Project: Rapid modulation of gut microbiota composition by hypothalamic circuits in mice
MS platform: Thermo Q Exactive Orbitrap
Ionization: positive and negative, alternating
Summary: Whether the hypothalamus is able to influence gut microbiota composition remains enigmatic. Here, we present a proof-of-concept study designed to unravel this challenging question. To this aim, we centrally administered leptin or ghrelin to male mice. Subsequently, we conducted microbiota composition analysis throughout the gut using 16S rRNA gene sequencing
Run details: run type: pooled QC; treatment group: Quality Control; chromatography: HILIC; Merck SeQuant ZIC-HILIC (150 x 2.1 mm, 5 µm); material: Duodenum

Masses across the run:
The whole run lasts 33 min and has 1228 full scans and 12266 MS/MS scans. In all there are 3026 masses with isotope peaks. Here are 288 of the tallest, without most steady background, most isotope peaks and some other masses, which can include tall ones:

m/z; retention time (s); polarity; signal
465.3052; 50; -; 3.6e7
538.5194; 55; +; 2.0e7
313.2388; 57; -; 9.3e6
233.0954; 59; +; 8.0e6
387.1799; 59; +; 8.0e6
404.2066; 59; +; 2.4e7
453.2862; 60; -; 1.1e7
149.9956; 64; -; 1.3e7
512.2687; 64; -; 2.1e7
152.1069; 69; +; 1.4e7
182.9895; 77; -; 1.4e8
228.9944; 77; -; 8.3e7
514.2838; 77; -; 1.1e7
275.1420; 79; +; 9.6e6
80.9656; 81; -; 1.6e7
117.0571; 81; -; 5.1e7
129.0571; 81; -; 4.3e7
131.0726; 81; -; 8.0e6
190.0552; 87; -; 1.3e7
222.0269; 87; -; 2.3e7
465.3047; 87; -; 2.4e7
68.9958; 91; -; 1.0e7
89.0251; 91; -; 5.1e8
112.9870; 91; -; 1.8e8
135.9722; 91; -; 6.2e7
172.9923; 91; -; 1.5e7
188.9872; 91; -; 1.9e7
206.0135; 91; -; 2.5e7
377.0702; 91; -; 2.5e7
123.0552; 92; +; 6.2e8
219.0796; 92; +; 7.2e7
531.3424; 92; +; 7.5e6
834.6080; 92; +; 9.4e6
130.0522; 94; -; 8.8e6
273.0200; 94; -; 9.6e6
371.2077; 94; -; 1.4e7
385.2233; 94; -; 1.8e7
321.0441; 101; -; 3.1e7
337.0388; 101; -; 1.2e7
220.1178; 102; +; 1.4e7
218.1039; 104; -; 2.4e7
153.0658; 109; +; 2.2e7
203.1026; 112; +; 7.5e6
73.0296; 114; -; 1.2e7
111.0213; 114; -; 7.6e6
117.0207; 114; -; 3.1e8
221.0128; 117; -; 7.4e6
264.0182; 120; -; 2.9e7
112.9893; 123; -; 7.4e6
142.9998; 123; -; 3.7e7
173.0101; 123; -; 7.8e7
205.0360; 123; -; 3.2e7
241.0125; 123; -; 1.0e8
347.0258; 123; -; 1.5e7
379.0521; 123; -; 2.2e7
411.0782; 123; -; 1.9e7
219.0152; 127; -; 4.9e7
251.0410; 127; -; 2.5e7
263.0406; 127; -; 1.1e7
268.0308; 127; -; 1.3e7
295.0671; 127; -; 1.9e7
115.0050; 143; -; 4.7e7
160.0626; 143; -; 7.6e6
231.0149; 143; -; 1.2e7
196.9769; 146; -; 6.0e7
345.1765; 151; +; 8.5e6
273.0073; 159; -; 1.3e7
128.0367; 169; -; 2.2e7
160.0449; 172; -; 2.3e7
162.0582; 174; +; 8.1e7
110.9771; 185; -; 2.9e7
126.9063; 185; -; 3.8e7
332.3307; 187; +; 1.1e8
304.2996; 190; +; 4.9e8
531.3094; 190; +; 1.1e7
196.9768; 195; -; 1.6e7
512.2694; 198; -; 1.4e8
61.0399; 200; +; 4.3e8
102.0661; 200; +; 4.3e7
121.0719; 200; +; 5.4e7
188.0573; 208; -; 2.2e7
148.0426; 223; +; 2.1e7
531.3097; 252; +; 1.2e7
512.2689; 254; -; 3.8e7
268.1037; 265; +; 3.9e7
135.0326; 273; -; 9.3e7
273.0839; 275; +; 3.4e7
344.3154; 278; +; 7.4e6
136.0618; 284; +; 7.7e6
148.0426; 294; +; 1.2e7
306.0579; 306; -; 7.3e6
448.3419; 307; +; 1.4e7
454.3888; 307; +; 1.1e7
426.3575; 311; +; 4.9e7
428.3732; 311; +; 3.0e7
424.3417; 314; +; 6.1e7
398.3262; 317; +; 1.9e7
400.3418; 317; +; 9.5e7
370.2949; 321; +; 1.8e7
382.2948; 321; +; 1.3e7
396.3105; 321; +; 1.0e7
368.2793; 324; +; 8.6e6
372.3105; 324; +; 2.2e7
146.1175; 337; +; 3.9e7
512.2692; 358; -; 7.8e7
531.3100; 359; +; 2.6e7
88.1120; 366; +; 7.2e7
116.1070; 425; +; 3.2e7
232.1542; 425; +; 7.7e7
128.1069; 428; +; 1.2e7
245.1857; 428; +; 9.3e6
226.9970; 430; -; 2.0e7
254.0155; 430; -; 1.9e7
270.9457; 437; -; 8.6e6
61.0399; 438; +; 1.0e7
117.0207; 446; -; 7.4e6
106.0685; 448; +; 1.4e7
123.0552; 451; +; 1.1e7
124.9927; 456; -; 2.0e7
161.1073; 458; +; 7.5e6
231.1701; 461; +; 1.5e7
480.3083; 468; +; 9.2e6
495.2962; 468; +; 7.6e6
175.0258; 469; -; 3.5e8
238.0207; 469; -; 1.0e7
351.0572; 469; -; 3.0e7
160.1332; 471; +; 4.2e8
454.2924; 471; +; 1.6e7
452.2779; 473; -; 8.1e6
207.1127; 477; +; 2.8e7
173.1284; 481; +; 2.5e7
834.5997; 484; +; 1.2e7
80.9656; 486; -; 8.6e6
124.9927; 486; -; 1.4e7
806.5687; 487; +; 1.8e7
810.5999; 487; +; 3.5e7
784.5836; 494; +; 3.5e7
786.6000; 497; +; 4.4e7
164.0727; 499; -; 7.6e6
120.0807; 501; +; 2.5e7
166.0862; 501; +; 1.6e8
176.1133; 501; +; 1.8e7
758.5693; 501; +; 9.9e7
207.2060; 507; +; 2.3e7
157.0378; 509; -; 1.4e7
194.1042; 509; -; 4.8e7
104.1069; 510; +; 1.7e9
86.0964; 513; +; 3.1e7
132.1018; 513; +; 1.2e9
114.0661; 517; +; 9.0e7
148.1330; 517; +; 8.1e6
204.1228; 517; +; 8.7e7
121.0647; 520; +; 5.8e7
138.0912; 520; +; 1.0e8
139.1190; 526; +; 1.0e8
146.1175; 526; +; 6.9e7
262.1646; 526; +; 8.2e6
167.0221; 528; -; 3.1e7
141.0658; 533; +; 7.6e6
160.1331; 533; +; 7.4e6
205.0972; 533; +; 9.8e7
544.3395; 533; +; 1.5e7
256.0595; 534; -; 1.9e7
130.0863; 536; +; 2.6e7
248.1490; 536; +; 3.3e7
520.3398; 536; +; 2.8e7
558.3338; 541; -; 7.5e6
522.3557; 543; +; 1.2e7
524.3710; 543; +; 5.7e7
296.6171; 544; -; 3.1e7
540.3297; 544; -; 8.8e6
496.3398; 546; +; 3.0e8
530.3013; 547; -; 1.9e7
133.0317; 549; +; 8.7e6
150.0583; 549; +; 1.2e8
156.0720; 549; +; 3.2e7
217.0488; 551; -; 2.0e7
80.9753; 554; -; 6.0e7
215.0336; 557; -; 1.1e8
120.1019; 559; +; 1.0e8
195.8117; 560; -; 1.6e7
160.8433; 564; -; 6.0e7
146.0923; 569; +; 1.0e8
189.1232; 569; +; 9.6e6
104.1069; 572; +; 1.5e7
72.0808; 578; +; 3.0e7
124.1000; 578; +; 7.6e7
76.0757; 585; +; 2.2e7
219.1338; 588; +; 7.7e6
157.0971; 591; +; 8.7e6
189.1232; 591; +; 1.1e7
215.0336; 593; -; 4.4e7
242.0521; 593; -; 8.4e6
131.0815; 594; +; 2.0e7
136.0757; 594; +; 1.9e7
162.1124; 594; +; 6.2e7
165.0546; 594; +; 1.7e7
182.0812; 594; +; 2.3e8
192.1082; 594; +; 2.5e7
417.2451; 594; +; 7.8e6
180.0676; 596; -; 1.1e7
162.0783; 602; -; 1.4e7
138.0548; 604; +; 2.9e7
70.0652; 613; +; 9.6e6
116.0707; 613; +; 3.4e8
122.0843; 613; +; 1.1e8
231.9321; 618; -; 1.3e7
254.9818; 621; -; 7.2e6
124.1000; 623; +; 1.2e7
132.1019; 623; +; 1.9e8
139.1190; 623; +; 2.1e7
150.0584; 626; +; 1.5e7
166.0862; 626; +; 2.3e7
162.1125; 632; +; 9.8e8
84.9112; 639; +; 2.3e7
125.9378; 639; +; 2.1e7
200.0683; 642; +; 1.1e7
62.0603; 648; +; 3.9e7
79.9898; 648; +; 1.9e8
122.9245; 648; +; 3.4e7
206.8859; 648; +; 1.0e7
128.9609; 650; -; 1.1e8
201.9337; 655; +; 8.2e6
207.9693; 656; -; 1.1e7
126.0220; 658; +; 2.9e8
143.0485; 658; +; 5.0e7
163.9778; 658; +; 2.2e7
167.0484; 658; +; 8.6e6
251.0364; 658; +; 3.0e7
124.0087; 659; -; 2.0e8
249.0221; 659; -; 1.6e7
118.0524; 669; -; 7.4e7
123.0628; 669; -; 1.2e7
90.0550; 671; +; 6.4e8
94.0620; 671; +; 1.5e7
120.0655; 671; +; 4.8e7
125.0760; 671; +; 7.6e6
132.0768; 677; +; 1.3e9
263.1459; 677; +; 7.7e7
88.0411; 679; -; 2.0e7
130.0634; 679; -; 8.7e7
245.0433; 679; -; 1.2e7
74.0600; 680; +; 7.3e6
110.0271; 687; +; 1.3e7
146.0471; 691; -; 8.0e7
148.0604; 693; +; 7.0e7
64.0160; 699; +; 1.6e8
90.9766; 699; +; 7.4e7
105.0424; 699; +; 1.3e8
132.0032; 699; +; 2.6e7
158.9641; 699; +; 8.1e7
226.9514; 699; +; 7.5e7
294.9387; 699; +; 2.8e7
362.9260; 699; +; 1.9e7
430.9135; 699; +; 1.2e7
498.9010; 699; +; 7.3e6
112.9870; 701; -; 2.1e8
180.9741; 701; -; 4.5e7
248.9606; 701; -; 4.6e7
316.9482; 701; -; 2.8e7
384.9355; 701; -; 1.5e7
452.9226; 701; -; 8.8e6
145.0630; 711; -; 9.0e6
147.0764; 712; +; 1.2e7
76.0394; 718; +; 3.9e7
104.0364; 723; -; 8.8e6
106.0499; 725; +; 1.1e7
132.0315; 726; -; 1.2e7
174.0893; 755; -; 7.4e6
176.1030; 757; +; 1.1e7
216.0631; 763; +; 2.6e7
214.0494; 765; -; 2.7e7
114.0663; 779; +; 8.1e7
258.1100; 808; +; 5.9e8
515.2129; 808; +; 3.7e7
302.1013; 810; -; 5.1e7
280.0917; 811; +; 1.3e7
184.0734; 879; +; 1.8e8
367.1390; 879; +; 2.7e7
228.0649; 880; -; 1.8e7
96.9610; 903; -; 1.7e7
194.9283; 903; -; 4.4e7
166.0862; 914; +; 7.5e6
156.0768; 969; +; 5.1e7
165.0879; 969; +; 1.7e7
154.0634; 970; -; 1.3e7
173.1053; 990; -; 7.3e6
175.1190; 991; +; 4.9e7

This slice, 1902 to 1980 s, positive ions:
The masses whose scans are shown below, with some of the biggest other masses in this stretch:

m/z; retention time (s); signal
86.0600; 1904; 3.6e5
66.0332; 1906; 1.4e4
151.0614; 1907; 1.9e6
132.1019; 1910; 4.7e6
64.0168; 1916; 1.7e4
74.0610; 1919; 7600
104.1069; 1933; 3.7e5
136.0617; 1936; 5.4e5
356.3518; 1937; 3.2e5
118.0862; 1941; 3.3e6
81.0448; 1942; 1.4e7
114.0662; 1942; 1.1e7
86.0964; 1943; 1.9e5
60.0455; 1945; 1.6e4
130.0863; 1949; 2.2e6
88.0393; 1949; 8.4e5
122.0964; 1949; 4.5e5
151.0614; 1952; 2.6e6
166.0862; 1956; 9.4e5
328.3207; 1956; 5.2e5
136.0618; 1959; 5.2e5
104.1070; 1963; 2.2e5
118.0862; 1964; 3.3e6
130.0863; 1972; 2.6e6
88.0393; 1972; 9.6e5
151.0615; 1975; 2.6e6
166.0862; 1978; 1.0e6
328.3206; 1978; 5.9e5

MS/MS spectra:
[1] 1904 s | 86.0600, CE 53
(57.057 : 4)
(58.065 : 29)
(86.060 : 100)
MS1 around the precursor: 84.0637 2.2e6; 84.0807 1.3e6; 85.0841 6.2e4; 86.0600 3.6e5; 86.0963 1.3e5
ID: Ion formula C4H8NO+; adduct and structure open. Confidence 0.99.
Assigned peaks:
- 58.065 = C3H8N+ (CO lost)
- 86.060 = C4H8NO+ (precursor)

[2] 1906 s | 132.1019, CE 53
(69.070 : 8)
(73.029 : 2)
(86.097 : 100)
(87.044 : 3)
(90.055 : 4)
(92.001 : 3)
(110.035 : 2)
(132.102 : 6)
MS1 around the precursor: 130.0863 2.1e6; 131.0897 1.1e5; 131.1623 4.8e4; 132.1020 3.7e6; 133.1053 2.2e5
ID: C6H14NO2+; most likely C6H13NO2 as [M+H]+. No structure assigned. Confidence 0.98. Likely class: Carboxylic acids and derivatives.
Chance of each structure for C6H13NO2 [M+H]+:
- 2-(propylamino)propanoic acid, CCCNC(C)C(=O)O 0.10
- Leucine, CC(C)CC(N)C(=O)O 0.09
- something else 0.81
Assigned peaks:
- 69.070 = C5H9+ (CH5NO2 lost)
- 86.097 = C5H12N+ (CH2O2 lost)
- 132.102 = C6H14NO2+ (precursor)

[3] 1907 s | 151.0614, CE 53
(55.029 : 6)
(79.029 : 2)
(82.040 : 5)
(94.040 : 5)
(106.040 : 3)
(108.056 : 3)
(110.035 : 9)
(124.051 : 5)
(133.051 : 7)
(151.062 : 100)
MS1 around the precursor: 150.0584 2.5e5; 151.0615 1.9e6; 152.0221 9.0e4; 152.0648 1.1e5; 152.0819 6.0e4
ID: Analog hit: Hypoxanthine | O=c1[nH]cnc2[nH]cnc12 | [M+H]+ | delta +14.0157 | +CH2. So [M+H]+ of C6H6N4O. The link is tentative.
Assigned peaks:
- 55.029 = C2H3N2+ (C4H4N2O lost)
- 79.029 = C4H3N2+ (C2H4N2O lost)
- 82.040 = C3H4N3+ (C3H3NO lost)
- 94.040 = C4H4N3+ (C2H3NO lost)
- 106.040 = C5H4N3+ (CH3NO lost)
- 108.056 = C5H6N3+ (HNCO lost)
- 110.035 = C4H4N3O+ (C2H3N lost)
- 124.051 = C5H6N3O+ (HCN lost)
- 133.051 = C6H5N4+ (H2O lost)
- 151.062 = C6H7N4O+ (precursor)

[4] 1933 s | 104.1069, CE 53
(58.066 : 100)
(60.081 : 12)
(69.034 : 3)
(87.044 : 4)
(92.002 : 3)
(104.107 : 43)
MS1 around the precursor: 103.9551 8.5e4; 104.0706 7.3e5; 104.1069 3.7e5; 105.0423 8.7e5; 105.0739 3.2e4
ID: Ion formula C5H14NO+; adduct and structure open. Confidence 1.00.
Assigned peaks:
- 58.066 = C3H8N+ (C2H6O lost)
- 60.081 = C3H10N+ (C2H4O lost)
- 104.107 = C5H14NO+ (precursor)

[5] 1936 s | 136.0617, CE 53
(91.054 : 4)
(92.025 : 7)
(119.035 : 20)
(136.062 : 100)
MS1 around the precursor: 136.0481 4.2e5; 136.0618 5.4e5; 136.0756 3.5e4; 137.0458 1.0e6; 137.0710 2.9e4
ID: Ion formula C5H6N5+; adduct and structure open. Confidence 1.00.
Assigned peaks:
- 92.025 = C4H2N3+ (CH4N2 lost)
- 119.035 = C5H3N4+ (NH3 lost)
- 136.062 = C5H6N5+ (precursor)

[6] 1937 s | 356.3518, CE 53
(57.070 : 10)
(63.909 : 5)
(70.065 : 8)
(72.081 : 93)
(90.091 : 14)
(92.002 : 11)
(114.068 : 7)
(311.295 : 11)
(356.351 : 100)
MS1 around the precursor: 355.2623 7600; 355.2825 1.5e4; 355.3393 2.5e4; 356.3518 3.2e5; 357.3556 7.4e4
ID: C22H46NO2+; most likely C22H45NO2 as [M+H]+. No structure assigned. Confidence 0.99. Likely class: Fatty Acyls.
Chance of each structure for C22H45NO2 [M+H]+:
- 2-(dimethylamino)ethyl octadecanoate, CCCCCCCCCCCCCCCCCC(=O)OCCN(C)C 0.28
- 1-(dimethylamino)ethyl octadecanoate, CCCCCCCCCCCCCCCCCC(=O)OC(C)N(C)C 0.04
- something else 0.68
Assigned peaks:
- 57.070 = C4H9+
- 70.065 = C4H8N+
- 72.081 = C4H10N+
- 90.091 = C4H12NO+
- 311.295 = C20H39O2+ (C2H7N lost)
- 356.351 = C22H46NO2+ (precursor)

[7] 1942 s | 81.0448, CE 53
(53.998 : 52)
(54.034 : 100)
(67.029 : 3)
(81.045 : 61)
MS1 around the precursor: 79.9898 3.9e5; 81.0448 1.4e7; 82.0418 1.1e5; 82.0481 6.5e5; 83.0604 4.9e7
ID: C4H5N2+; most likely C4H4N2 as [M+H]+. No structure assigned. Confidence 0.90.
Assigned peaks:
- 54.034 = C3H4N+ (HCN lost)
- 81.045 = C4H5N2+ (precursor)

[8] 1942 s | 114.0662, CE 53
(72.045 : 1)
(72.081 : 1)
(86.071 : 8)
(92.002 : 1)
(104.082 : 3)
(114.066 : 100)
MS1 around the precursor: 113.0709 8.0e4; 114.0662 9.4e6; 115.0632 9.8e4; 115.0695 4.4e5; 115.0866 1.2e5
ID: Ion formula C4H8N3O+; adduct and structure open. Confidence 1.00.
Chance of each structure:
- Creatinine, Cn1cc(O)nc1N as [M+H]+ 0.14
- Creatine, CN(CC(=O)O)C(=N)N as [M+H-H2O]+ 0.12
- something else 0.74
Assigned peaks:
- 72.045 = C3H6NO+ (CH2N2 lost)
- 86.071 = C3H8N3+ (CO lost)
- 114.066 = C4H8N3O+ (precursor)

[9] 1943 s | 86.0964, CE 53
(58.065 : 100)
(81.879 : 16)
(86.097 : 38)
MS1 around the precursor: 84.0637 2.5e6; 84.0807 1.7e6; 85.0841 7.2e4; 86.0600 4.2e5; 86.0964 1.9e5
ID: Ion formula C5H12N+; adduct and structure open. Another ion of the same compound would help confirm this. Confidence 0.98.
Assigned peaks:
- 58.065 = C3H8N+ (C2H4 lost)
- 86.097 = C5H12N+ (precursor)

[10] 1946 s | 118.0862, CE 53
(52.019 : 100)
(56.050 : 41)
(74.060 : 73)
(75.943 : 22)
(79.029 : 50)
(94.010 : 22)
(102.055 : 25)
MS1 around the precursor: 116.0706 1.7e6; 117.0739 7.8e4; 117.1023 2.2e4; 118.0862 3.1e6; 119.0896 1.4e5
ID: Ion formula C5H12NO2+; adduct and structure open. Confidence 0.99.
Assigned peaks:
- 52.019 = C3H2N+
- 56.050 = C3H6N+ (C2H6O2 lost)
- 74.060 = C3H8NO+ (C2H4O lost)
- 102.055 = C4H8NO2+ (CH4 lost)

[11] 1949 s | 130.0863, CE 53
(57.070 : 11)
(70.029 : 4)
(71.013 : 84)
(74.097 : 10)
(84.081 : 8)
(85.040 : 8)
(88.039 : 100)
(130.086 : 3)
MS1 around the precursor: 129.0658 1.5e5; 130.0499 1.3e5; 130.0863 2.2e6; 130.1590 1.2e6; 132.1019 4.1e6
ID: C6H12NO2+; most likely C6H11NO2 as [M+H]+. No structure assigned. Confidence 0.95.
Chance of each structure for C6H11NO2 [M+H]+:
- CC(C)NC(=O)C=CO (in silico) 0.09
- 3-propoxyprop-2-enamide, CCCOC=CC(N)=O 0.03
- 3-hydroxy-N-propylprop-2-enamide, CCCNC(=O)C=CO 0.03
- something else 0.85
Assigned peaks:
- 57.070 = C4H9+ (C2H3NO2 lost)
- 70.029 = C3H4NO+ (C3H8O lost)
- 71.013 = C3H3O2+ (C3H9N lost)
- 74.097 = C4H12N+ (C2O2 lost)
- 84.081 = C5H10N+ (CH2O2 lost)
- 88.039 = C3H6NO2+ (C3H6 lost)
- 130.086 = C6H12NO2+ (precursor)

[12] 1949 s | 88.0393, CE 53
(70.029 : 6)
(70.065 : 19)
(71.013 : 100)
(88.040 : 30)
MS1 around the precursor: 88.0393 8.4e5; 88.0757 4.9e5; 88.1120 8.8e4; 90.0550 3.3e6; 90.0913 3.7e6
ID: Ion formula C3H6NO2+; adduct and structure open. Confidence 1.00.
Assigned peaks:
- 70.029 = C3H4NO+ (H2O lost)
- 71.013 = C3H3O2+ (NH3 lost)
- 88.040 = C3H6NO2+ (precursor)

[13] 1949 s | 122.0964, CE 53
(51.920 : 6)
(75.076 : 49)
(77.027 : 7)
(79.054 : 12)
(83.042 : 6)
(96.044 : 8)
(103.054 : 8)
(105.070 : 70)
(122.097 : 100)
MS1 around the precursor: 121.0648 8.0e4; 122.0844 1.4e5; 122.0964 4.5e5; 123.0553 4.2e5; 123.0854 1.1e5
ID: Ion formula C8H12N+; adduct and structure open. Confidence 1.00.
Assigned peaks:
- 79.054 = C6H7+ (C2H5N lost)
- 105.070 = C8H9+ (NH3 lost)
- 122.097 = C8H12N+ (precursor)

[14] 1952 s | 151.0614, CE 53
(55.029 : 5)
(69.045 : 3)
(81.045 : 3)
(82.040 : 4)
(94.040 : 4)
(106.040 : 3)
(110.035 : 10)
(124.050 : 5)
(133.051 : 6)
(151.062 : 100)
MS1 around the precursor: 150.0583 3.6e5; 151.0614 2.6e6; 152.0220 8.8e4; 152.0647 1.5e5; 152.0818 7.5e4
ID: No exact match. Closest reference: Hypoxanthine, O=c1[nH]cnc2[nH]cnc12 ([M+H]+ 137.0458), shifted by +14.0157 (+CH2). Likely C6H6N4O, observed as [M+H]+. The link is tentative.
Assigned peaks:
- 55.029 = C2H3N2+ (C4H4N2O lost)
- 69.045 = C3H5N2+ (C3H2N2O lost)
- 81.045 = C4H5N2+ (C2H2N2O lost)
- 82.040 = C3H4N3+ (C3H3NO lost)
- 94.040 = C4H4N3+ (C2H3NO lost)
- 106.040 = C5H4N3+ (CH3NO lost)
- 110.035 = C4H4N3O+ (C2H3N lost)
- 124.050 = C5H6N3O+ (HCN lost)
- 133.051 = C6H5N4+ (H2O lost)
- 151.062 = C6H7N4O+ (precursor)

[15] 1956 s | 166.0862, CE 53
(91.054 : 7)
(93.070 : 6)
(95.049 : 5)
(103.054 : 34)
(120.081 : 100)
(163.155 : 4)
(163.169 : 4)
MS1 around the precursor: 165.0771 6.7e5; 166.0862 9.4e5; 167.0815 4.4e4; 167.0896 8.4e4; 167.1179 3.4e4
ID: Phenylalanine, C9H11NO2, [M+H]+, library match (level 2). SMILES NC(Cc1ccccc1)C(=O)O. Class: Organic acids and derivatives / Carboxylic acids and derivatives.
Assigned peaks:
- 91.054 = C7H7+ benzyl/tropylium
- 93.070 = C7H9+ (*Cc1ccccc1)
- 95.049 = C6H7O+ (C3H5NO lost)
- 103.054 = C8H7+ (CH5NO2 lost)
- 120.081 = C8H10N+ phenylalanine immonium

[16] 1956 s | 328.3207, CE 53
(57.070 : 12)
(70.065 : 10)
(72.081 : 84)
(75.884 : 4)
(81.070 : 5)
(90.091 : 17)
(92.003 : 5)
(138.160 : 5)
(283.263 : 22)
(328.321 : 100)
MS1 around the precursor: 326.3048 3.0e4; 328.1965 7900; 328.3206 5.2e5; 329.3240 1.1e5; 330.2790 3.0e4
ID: C20H42NO2+; most likely C20H41NO2 as [M+H]+. No structure assigned. Confidence 0.98. Likely class: Fatty Acyls.
Chance of each structure for C20H41NO2 [M+H]+:
- 2-(dimethylamino)ethyl hexadecanoate, CCCCCCCCCCCCCCCC(=O)OCCN(C)C 0.16
- 1-(dimethylamino)ethyl hexadecanoate, CCCCCCCCCCCCCCCC(=O)OC(C)N(C)C 0.09
- something else 0.75
Assigned peaks:
- 57.070 = C4H9+
- 70.065 = C4H8N+
- 72.081 = C4H10N+
- 81.070 = C6H9+
- 90.091 = C4H12NO+
- 283.263 = C18H35O2+ (C2H7N lost)
- 328.321 = C20H42NO2+ (precursor)

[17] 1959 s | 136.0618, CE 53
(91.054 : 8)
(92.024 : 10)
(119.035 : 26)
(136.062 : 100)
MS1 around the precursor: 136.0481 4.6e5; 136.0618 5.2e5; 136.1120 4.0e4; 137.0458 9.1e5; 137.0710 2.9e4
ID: Ion formula C5H6N5+; adduct and structure open. Confidence 1.00.
Assigned peaks:
- 92.024 = C4H2N3+ (CH4N2 lost)
- 119.035 = C5H3N4+ (NH3 lost)
- 136.062 = C5H6N5+ (precursor)

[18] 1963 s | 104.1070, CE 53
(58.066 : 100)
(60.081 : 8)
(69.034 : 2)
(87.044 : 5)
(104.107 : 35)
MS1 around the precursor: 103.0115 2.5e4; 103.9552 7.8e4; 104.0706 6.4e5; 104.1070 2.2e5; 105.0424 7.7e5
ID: Ion formula C5H14NO+; adduct and structure open. Confidence 1.00.
Assigned peaks:
- 58.066 = C3H8N+ (C2H6O lost)
- 60.081 = C3H10N+ (C2H4O lost)
- 104.107 = C5H14NO+ (precursor)

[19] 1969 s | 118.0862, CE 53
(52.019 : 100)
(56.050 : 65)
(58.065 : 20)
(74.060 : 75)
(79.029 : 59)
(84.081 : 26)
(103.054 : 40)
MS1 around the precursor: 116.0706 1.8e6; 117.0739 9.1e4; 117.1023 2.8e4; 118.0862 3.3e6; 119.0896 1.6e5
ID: Ion formula C5H12NO2+; adduct and structure open. Confidence 0.99.
Assigned peaks:
- 52.019 = C3H2N+
- 56.050 = C3H6N+ (C2H6O2 lost)
- 58.065 = C3H8N+ (C2H4O2 lost)
- 74.060 = C3H8NO+ (C2H4O lost)

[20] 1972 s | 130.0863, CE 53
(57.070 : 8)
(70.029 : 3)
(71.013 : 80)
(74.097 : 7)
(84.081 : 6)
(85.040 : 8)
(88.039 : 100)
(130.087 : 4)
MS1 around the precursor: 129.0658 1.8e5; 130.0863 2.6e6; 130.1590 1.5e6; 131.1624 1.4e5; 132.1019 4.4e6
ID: C6H12NO2+; most likely C6H11NO2 as [M+H]+. No structure assigned. Confidence 0.95.
Chance of each structure for C6H11NO2 [M+H]+:
- CC(C)NC(=O)C=CO (in silico) 0.09
- 3-propoxyprop-2-enamide, CCCOC=CC(N)=O 0.03
- 3-hydroxy-N-propylprop-2-enamide, CCCNC(=O)C=CO 0.03
- something else 0.85
Assigned peaks:
- 57.070 = C4H9+ (C2H3NO2 lost)
- 71.013 = C3H3O2+ (C3H9N lost)
- 74.097 = C4H12N+ (C2O2 lost)
- 84.081 = C5H10N+ (CH2O2 lost)
- 88.039 = C3H6NO2+ (C3H6 lost)
- 130.087 = C6H12NO2+ (precursor)

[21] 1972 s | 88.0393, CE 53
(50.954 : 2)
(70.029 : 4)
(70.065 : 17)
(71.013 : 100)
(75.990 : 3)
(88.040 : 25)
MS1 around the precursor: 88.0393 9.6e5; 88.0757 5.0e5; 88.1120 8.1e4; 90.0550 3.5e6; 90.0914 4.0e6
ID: Ion formula C3H6NO2+; adduct and structure open. Confidence 1.00.
Assigned peaks:
- 70.029 = C3H4NO+ (H2O lost)
- 71.013 = C3H3O2+ (NH3 lost)
- 88.040 = C3H6NO2+ (precursor)

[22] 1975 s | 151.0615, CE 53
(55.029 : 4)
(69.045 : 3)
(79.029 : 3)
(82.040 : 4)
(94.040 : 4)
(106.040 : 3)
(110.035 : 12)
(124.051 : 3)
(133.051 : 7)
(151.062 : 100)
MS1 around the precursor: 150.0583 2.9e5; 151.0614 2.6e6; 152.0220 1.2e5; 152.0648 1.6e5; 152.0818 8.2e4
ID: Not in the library, but it fragments like Hypoxanthine (O=c1[nH]cnc2[nH]cnc12) offset by +14.0157 = +CH2. Likely C6H6N4O, observed as [M+H]+. The scaffold is a hypothesis.
Assigned peaks:
- 55.029 = C2H3N2+ (C4H4N2O lost)
- 69.045 = C3H5N2+ (C3H2N2O lost)
- 79.029 = C4H3N2+ (C2H4N2O lost)
- 82.040 = C3H4N3+ (C3H3NO lost)
- 94.040 = C4H4N3+ (C2H3NO lost)
- 106.040 = C5H4N3+ (CH3NO lost)
- 110.035 = C4H4N3O+ (C2H3N lost)
- 124.051 = C5H6N3O+ (HCN lost)
- 133.051 = C6H5N4+ (H2O lost)
- 151.062 = C6H7N4O+ (precursor)

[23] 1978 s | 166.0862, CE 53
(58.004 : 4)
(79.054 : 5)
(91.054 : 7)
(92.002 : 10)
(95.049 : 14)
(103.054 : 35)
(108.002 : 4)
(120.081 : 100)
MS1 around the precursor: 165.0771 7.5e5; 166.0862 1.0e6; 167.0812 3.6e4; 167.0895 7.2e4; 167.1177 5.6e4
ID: [M+H]+, C9H11NO2, NC(Cc1ccccc1)C(=O)O, Phenylalanine [level 2]. Belongs to Carboxylic acids and derivatives.
Assigned peaks:
- 79.054 = C6H7+ (*c1ccccc1)
- 91.054 = C7H7+ benzyl/tropylium
- 95.049 = C6H7O+ (C3H5NO lost)
- 103.054 = C8H7+ (CH5NO2 lost)
- 120.081 = C8H10N+ phenylalanine immonium

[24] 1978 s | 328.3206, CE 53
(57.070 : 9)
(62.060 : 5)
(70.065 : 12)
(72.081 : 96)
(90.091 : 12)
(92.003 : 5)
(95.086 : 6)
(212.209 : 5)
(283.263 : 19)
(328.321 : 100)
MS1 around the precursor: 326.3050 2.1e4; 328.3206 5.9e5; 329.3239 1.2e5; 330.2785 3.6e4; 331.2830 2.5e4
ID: C20H42NO2+; most likely C20H41NO2 as [M+H]+. No structure assigned. Confidence 0.98.
Chance of each structure for C20H41NO2 [M+H]+:
- 2-(dimethylamino)ethyl hexadecanoate, CCCCCCCCCCCCCCCC(=O)OCCN(C)C 0.16
- 1-(dimethylamino)ethyl hexadecanoate, CCCCCCCCCCCCCCCC(=O)OC(C)N(C)C 0.09
- something else 0.75
Assigned peaks:
- 57.070 = C4H9+
- 62.060 = C2H8NO+
- 70.065 = C4H8N+
- 72.081 = C4H10N+
- 90.091 = C4H12NO+
- 95.086 = C7H11+
- 283.263 = C18H35O2+ (C2H7N lost)
- 328.321 = C20H42NO2+ (precursor)

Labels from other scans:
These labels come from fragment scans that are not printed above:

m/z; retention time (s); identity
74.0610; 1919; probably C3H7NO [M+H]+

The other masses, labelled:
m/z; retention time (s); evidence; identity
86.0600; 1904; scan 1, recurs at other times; C4H8NO+ (perhaps background, or a peak's tail)
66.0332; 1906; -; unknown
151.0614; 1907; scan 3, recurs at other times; probably C6H6N4O [M+H]+ (perhaps background, or a peak's tail)
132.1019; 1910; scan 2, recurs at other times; probably C6H13NO2 [M+H]+ (perhaps background, or a peak's tail)
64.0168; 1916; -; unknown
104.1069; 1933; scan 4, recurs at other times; C5H14NO+ (perhaps background, or a peak's tail)
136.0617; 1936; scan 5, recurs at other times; C5H6N5+ (perhaps background, or a peak's tail)
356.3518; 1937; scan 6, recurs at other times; probably C22H45NO2 [M+H]+ (perhaps background, or a peak's tail)
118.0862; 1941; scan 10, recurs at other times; C5H12NO2+ (perhaps background, or a peak's tail)
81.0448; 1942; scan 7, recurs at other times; probably C4H4N2 [M+H]+ (perhaps background, or a peak's tail)
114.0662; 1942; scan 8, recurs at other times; C4H8N3O+ (perhaps background, or a peak's tail)
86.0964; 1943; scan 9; probably C5H12N+
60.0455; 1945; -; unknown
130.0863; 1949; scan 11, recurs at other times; probably C6H11NO2 [M+H]+ (perhaps background, or a peak's tail)
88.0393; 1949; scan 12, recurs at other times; C3H6NO2+ (perhaps background, or a peak's tail)
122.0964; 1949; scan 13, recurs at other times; C8H12N+ (perhaps background, or a peak's tail)
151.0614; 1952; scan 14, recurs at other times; probably C6H6N4O [M+H]+ (perhaps background, or a peak's tail)
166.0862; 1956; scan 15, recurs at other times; putatively Phenylalanine, C9H11NO2 [M+H]+ (perhaps background, or a peak's tail)
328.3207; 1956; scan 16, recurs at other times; probably C20H41NO2 [M+H]+ (perhaps background, or a peak's tail)
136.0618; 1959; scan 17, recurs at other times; C5H6N5+ (perhaps background, or a peak's tail)
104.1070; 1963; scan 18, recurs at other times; C5H14NO+ (perhaps background, or a peak's tail)
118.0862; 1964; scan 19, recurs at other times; C5H12NO2+ (perhaps background, or a peak's tail)
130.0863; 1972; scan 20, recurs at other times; probably C6H11NO2 [M+H]+ (perhaps background, or a peak's tail)
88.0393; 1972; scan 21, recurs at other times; C3H6NO2+ (perhaps background, or a peak's tail)
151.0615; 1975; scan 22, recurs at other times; probably C6H6N4O [M+H]+ (perhaps background, or a peak's tail)
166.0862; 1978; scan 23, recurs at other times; putatively Phenylalanine, C9H11NO2 [M+H]+ (perhaps background, or a peak's tail)
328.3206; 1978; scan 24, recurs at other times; probably C20H41NO2 [M+H]+ (perhaps background, or a peak's tail)